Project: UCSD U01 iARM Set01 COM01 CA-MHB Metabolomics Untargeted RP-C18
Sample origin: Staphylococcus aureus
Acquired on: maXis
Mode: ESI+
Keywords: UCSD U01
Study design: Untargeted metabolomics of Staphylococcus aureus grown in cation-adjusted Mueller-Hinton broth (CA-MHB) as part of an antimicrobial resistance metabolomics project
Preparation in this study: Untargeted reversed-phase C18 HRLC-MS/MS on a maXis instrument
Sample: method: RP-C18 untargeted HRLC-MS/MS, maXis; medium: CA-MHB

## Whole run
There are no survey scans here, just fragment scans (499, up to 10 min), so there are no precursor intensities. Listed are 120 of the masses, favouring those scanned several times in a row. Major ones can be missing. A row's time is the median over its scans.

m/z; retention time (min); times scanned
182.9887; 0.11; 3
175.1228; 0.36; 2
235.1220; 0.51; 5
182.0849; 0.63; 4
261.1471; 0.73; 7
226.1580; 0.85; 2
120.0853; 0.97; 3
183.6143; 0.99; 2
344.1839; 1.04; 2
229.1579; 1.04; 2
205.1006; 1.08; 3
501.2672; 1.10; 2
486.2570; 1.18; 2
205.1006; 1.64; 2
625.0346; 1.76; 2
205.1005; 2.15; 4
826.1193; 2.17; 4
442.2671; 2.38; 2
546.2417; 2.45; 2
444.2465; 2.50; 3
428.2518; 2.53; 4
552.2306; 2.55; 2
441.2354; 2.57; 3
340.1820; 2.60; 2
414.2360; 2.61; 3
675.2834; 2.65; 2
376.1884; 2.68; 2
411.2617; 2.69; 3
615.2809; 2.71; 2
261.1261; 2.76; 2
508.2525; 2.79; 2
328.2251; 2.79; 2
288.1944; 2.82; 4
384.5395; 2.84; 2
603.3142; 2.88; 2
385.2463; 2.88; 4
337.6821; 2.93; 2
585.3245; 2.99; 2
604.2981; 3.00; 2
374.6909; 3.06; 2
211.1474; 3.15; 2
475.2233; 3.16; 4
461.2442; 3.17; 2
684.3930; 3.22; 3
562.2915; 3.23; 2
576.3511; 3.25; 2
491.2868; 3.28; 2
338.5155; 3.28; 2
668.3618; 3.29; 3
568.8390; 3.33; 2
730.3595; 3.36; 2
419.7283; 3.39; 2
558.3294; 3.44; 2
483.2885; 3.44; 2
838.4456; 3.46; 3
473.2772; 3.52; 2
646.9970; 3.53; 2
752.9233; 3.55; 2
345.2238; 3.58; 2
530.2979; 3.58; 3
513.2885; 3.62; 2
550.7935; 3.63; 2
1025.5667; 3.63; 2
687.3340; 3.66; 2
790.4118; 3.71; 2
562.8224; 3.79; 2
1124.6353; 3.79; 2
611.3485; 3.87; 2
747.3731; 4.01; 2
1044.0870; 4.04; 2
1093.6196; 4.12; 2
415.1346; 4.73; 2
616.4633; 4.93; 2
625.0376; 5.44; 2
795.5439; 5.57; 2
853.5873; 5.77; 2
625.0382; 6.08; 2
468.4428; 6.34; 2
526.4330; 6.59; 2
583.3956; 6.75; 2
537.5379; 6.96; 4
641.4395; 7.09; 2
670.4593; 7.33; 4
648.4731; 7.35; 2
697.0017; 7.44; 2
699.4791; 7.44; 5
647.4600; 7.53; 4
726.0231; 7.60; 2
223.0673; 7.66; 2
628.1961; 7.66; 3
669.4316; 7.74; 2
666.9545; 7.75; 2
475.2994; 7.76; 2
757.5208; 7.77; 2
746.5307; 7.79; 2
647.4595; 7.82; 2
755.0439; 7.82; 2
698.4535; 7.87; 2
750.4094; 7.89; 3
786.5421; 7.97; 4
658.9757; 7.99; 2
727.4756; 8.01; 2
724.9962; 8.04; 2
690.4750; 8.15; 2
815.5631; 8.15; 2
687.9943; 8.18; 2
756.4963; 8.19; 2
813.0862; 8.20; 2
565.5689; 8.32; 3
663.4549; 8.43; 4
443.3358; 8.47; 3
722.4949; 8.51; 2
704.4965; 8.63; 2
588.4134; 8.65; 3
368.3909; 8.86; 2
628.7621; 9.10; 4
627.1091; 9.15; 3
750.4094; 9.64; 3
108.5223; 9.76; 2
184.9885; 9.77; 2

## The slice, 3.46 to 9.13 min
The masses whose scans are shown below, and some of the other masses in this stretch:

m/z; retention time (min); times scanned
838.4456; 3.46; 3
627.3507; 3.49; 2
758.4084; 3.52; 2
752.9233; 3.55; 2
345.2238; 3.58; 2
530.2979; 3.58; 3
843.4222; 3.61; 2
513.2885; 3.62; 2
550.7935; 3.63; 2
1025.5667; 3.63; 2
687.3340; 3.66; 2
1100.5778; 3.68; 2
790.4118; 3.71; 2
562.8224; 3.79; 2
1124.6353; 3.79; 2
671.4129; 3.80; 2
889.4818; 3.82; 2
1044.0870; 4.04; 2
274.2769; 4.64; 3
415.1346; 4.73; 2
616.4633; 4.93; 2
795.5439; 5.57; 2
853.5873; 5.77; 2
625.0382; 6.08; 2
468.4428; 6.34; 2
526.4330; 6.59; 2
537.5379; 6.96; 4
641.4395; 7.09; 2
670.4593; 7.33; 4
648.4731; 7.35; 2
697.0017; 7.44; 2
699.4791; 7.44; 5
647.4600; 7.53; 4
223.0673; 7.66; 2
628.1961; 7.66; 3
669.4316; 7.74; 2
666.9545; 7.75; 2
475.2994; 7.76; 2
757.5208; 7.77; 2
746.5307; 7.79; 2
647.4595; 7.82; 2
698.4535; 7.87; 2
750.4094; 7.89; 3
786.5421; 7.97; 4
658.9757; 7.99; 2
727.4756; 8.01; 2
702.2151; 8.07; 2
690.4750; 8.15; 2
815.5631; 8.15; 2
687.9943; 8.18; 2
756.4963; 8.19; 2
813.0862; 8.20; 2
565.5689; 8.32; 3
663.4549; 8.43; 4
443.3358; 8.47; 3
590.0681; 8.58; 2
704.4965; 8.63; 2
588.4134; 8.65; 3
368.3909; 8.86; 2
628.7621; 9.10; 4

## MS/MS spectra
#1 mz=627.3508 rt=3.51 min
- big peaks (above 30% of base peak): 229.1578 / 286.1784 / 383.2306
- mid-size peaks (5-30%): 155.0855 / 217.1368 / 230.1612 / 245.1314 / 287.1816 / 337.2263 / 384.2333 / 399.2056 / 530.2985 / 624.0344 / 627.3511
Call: Likely Isoleucine, L-prolyl-phenylalanyl-prolylglycyl-prolyl-, CCC(C)C(NC(=O)C1CCCN1C(=O)CNC(=O)C1CCCN1C(=O)C(Cc1ccccc1)NC(=O)C1CCCN1)C(=O)O or a close isomer (C32H46N6O7, [M+H]+). Class: Polypeptides.
Peaks: 155.0855 C12H11+; 229.1578 C16H21O+; 245.1314 C19H17+; 399.2056 C21H27N4O4+; 530.2985 C27H40N5O6+ (C5H7NO lost); 627.3511 C32H47N6O7+ precursor

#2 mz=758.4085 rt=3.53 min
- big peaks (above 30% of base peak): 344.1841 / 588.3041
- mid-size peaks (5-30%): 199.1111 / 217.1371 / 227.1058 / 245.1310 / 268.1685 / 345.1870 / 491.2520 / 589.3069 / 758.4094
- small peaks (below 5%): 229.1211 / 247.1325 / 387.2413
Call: Likely formula C37H55N7O10 ([M+H]+, ion C37H56N7O10+). Class: Carboxylic acids and derivatives.
Ranked candidates for C37H55N7O10 [M+H]+: CC(NC(=O)C(N)C(C)C)C(=O)N1CCCC1C(=O)NC(Cc1ccccc1)C(=O)N1CCCC1C(=O)NC(CCC(=O)O)C(=O)NC(C(=O)O)C(C)C (in silico) 22%; other 78%
Peaks: 199.1111 C14H15O+; 245.1310 C19H17+; 247.1325 C15H19O3+; 758.4094 C37H56N7O10+ precursor

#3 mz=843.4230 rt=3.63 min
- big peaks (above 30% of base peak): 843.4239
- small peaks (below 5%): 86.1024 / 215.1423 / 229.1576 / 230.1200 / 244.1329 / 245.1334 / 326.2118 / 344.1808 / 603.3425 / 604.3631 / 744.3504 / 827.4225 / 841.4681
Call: Likely formula C38H60N8O12 ([M+Na]+, ion C38H60N8NaO12+). This ion alone may not settle the call.

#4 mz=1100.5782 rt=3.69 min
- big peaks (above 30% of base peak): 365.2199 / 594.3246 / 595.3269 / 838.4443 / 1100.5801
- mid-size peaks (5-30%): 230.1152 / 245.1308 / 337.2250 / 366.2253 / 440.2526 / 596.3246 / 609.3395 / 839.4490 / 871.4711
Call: The ion is C55H78N11O13+. Class: Carboxylic acids and derivatives.

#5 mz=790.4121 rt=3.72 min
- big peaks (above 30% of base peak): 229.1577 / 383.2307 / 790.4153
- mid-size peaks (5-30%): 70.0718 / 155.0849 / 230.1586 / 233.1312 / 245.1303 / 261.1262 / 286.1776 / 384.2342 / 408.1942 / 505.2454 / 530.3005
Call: Likely CCC(C)C(NC(=O)C1CCCN1C(=O)CNC(=O)C1CCCN1C(=O)C(Cc1ccccc1)NC(=O)C1CCCN1C(=O)C(N)Cc1ccc(O)cc1)C(=O)O or a close isomer (C41H55N7O9, [M+H]+).
Peaks: 155.0849 C12H11+; 233.1312 C18H17+; 245.1303 C14H17N2O2+; 790.4153 C41H56N7O9+ precursor

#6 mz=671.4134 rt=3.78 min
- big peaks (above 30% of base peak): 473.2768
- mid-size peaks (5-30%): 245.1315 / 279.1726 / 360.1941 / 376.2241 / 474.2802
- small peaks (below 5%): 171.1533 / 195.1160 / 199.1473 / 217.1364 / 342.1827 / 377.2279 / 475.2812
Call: [M+H]+ of C35H54N6O7; a weak lead is CC(C)CC(NC(=O)C(Cc1ccccc1)NC(=O)C1CCCN1C(=O)C1CCCN1C(=O)C(NC(=O)C(N)C(C)C)C(C)C)C(=O)O or something close to it. Class: Polypeptides.
Peaks: 245.1315 C19H17+; 376.2241 C20H30N3O4+; 473.2768 C25H37N4O5+

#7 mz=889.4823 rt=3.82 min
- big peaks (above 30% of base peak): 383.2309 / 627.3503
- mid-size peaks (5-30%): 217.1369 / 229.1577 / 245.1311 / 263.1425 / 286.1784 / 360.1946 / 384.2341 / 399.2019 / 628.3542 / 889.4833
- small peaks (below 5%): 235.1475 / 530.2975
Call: [M+H]+ of C46H64N8O10; a weak lead is CCC(C)C(NC(=O)C1CCCN1C(=O)CNC(=O)C1CCCN1C(=O)C(Cc1ccccc1)NC(=O)C1CCCN1C(=O)C(Cc1ccc(O)cc1)NC(=O)C(N)C(C)C)C(=O)O or something close to it. Class: Carboxylic acids and derivatives.
Ranked candidates for C46H64N8O10 [M+H]+: CCC(C)C(NC(=O)C1CCCN1C(=O)CNC(=O)C1CCCN1C(=O)C(Cc1ccccc1)NC(=O)C1CCCN1C(=O)C(Cc1ccc(O)cc1)NC(=O)C(N)C(C)C)C(=O)O 38%; other 62%
Peaks: 263.1425 C19H19O+; 889.4833 C46H65N8O10+ precursor

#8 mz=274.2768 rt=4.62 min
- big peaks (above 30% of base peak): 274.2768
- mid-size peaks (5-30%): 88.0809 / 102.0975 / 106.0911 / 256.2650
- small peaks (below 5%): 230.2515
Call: [M+H]+ of C16H35NO2; a weak lead is Lauryldiethanolamine, CCCCCCCCCCCCN(CCO)CCO or something close to it.

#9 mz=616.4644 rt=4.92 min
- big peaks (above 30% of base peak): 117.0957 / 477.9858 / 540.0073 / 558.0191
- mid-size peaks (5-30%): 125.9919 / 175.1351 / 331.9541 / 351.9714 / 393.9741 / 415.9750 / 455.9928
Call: The ion is C30H66NO11+. This scan alone may not settle the call. Some main peaks are unassigned, so the spectrum may be mixed.

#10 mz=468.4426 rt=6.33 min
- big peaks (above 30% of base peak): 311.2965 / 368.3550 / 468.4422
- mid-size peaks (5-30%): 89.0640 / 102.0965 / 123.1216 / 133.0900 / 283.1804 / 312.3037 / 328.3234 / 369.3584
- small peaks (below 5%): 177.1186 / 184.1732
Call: [M+H]+ of C29H57NO3; a weak lead is CCCCCCCCCCCCCCCCCC(=O)OCCN1C(C)(C)CC(O)CC1(C)C or something close to it. Class: Fatty Acyls.
Peaks: 311.2965 C20H39O2+; 328.3234 C20H42NO2+; 368.3550 C23H46NO2+; 468.4422 C29H58NO3+ precursor

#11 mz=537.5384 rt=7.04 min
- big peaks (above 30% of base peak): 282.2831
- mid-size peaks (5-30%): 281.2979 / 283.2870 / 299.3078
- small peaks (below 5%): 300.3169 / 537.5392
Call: The ion is C34H69N2O2+. This scan alone may not settle the call. Some main peaks are unassigned, so the spectrum may be mixed.

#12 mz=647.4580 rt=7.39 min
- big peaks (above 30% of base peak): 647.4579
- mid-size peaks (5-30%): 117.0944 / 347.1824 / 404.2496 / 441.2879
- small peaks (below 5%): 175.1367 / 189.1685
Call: Best ion formula, uncertain: C42H64O3P+. This scan alone may not settle the call.

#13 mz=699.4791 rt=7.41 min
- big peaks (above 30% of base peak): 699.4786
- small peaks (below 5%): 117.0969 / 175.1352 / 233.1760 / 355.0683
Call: Likely siloxane background ion. This scan alone may not settle the call.

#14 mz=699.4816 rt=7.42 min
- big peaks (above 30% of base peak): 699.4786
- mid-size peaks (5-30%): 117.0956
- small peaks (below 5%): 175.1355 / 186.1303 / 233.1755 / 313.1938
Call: Likely siloxane background ion. This scan alone may not settle the call.

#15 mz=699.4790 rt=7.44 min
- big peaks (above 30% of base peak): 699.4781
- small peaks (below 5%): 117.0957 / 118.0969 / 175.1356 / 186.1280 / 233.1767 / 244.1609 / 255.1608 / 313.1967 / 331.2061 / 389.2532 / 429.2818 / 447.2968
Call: Likely siloxane background ion. This scan alone may not settle the call.

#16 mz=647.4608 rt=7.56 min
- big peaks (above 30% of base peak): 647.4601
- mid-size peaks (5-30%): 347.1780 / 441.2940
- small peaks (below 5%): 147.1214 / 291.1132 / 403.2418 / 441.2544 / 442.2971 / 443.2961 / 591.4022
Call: [M+H]+ of C42H63O3P; best candidate, uncertain: Irgafos 168, CC(C)(C)c1ccc(OP(Oc2ccc(C(C)(C)C)cc2C(C)(C)C)Oc2ccc(C(C)(C)C)cc2C(C)(C)C)c(C(C)(C)C)c1. Class: Benzene and substituted derivatives.
Ranked candidates for C42H63O3P [M+H]+: Irgafos 168, CC(C)(C)c1ccc(OP(Oc2ccc(C(C)(C)C)cc2C(C)(C)C)Oc2ccc(C(C)(C)C)cc2C(C)(C)C)c(C(C)(C)C)c1 59%; tris(3,5-ditert-butylphenyl) phosphite, CC(C)(C)c1cc(OP(Oc2cc(C(C)(C)C)cc(C(C)(C)C)c2)Oc2cc(C(C)(C)C)cc(C(C)(C)C)c2)cc(C(C)(C)C)c1 4%; other 37%
Peaks: 291.1132 C16H20O3P+; 403.2418 C24H36O3P+; 441.2544 C27H38O3P+; 647.4601 C42H64O3P+ precursor

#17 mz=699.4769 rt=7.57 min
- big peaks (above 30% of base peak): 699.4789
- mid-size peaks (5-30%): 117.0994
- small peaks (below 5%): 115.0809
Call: Likely siloxane background ion. This scan alone may not settle the call.

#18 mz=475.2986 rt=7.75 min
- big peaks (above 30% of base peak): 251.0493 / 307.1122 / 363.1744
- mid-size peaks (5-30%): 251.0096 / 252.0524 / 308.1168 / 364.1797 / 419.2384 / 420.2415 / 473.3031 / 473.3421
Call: Likely formula C28H43O4P ([M+H]+, ion C28H44O4P+). Class: Organic phosphoric acids and derivatives.
Peaks: 307.1122 C16H20O4P+; 363.1744 C20H28O4P+; 419.2384 C24H36O4P+ (C4H8 lost)

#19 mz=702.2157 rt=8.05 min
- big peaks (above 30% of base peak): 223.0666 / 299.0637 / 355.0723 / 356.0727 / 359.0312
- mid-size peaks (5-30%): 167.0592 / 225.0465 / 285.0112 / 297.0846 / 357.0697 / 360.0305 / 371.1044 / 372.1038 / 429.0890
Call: Likely siloxane background ion.

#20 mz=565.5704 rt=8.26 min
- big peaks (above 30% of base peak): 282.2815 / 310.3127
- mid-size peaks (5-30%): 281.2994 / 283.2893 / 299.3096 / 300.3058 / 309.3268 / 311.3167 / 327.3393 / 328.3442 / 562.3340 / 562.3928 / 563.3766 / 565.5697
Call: Likely N-[2-(hexadecanoylamino)ethyl]octadecanamide, CCCCCCCCCCCCCCCCCC(=O)NCCNC(=O)CCCCCCCCCCCCCCC or a close isomer (C36H72N2O2, [M+H]+).
Peaks: 282.2815 C18H36NO+; 309.3268 C20H41N2+; 310.3127 C20H40NO+; 327.3393 C20H43N2O+; 565.5697 C36H73N2O2+ precursor

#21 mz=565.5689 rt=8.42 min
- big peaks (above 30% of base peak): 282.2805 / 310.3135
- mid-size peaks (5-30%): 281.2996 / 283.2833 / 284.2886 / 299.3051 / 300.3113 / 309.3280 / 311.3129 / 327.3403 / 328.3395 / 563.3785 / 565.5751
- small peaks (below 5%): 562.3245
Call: The ion is C36H73N2O2+. This scan alone may not settle the call.

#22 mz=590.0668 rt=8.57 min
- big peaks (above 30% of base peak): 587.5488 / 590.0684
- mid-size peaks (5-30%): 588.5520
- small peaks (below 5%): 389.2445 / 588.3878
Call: Likely inorganic or metal-containing ion. This scan alone may not settle the call.

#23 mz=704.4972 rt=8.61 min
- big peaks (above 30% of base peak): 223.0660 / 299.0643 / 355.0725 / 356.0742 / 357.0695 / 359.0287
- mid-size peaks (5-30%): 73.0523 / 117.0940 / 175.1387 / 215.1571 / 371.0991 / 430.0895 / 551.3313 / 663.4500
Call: Likely siloxane background ion.

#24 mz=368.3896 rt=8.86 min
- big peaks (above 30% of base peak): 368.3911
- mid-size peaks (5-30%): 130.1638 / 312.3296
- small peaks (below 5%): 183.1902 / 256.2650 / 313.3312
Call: Best ion formula, uncertain: C24H50NO+. This scan alone may not settle the call.

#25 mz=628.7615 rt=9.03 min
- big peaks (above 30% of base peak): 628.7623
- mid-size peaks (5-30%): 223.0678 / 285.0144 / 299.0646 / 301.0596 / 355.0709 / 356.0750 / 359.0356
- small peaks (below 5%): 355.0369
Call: Likely siloxane background ion.

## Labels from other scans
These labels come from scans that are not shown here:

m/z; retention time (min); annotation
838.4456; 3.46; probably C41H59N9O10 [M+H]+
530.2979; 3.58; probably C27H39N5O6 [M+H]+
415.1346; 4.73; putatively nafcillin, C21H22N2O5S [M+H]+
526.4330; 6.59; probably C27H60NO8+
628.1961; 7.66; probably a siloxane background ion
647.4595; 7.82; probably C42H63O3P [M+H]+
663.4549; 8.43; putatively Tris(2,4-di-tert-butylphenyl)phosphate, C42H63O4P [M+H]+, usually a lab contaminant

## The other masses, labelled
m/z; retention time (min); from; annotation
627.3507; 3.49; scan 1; likely Isoleucine, L-prolyl-phenylalanyl-prolylglycyl-prolyl- or an isomer, C32H46N6O7 [M+H]+
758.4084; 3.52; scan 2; probably C37H55N7O10 [M+H]+
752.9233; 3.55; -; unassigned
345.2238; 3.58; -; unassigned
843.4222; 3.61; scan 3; probably C38H60N8O12 [M+Na]+
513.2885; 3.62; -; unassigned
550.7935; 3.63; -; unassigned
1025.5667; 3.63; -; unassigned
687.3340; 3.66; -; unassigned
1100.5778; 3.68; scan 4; C55H78N11O13+
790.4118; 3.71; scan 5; likely CCC(C)C(NC(=O)C1CCCN1C(=O)CNC(=O)C1CCCN1C(=O)C(Cc1ccccc1)NC(=O)C1CCCN1C(=O)C(N)Cc1ccc(O)cc1)C(=O)O or an isomer, C41H55N7O9 [M+H]+
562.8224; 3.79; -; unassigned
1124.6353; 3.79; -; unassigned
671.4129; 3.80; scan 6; tentatively CC(C)CC(NC(=O)C(Cc1ccccc1)NC(=O)C1CCCN1C(=O)C1CCCN1C(=O)C(NC(=O)C(N)C(C)C)C(C)C)C(=O)O or an isomer, C35H54N6O7 [M+H]+
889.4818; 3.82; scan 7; tentatively CCC(C)C(NC(=O)C1CCCN1C(=O)CNC(=O)C1CCCN1C(=O)C(Cc1ccccc1)NC(=O)C1CCCN1C(=O)C(Cc1ccc(O)cc1)NC(=O)C(N)C(C)C)C(=O)O or an isomer, C46H64N8O10 [M+H]+
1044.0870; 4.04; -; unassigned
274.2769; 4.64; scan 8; tentatively Lauryldiethanolamine or an isomer, C16H35NO2 [M+H]+, usually a lab contaminant
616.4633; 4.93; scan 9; probably C30H66NO11+ (the spectrum may be mixed)
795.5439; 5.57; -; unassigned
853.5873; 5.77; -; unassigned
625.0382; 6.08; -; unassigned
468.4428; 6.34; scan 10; tentatively CCCCCCCCCCCCCCCCCC(=O)OCCN1C(C)(C)CC(O)CC1(C)C or an isomer, C29H57NO3 [M+H]+, usually a lab contaminant
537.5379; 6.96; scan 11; probably C34H69N2O2+ (the spectrum may be mixed)
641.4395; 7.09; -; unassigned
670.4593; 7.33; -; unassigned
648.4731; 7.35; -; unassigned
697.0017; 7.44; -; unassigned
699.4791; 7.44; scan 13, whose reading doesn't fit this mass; unassigned
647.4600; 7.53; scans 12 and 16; tentatively Irgafos 168, C42H63O3P [M+H]+, usually a lab contaminant
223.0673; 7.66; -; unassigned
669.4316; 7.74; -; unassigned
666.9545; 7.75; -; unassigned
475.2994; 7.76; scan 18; probably C28H43O4P [M+H]+
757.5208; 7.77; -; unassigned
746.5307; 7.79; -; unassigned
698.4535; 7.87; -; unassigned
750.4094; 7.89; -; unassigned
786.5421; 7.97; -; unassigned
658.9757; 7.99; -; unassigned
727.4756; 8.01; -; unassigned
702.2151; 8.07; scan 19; probably a siloxane background ion
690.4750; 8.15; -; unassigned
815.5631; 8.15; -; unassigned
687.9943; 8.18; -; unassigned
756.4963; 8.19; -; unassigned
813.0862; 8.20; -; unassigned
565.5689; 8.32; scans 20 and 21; likely N-[2-(hexadecanoylamino)ethyl]octadecanamide or an isomer, C36H72N2O2 [M+H]+, usually a lab contaminant
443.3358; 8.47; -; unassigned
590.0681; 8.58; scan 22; probably an inorganic or metal-containing ion
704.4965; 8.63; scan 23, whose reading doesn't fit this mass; unassigned
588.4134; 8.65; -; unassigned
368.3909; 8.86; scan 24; tentatively C24H50NO+
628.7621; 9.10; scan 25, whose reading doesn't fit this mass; unassigned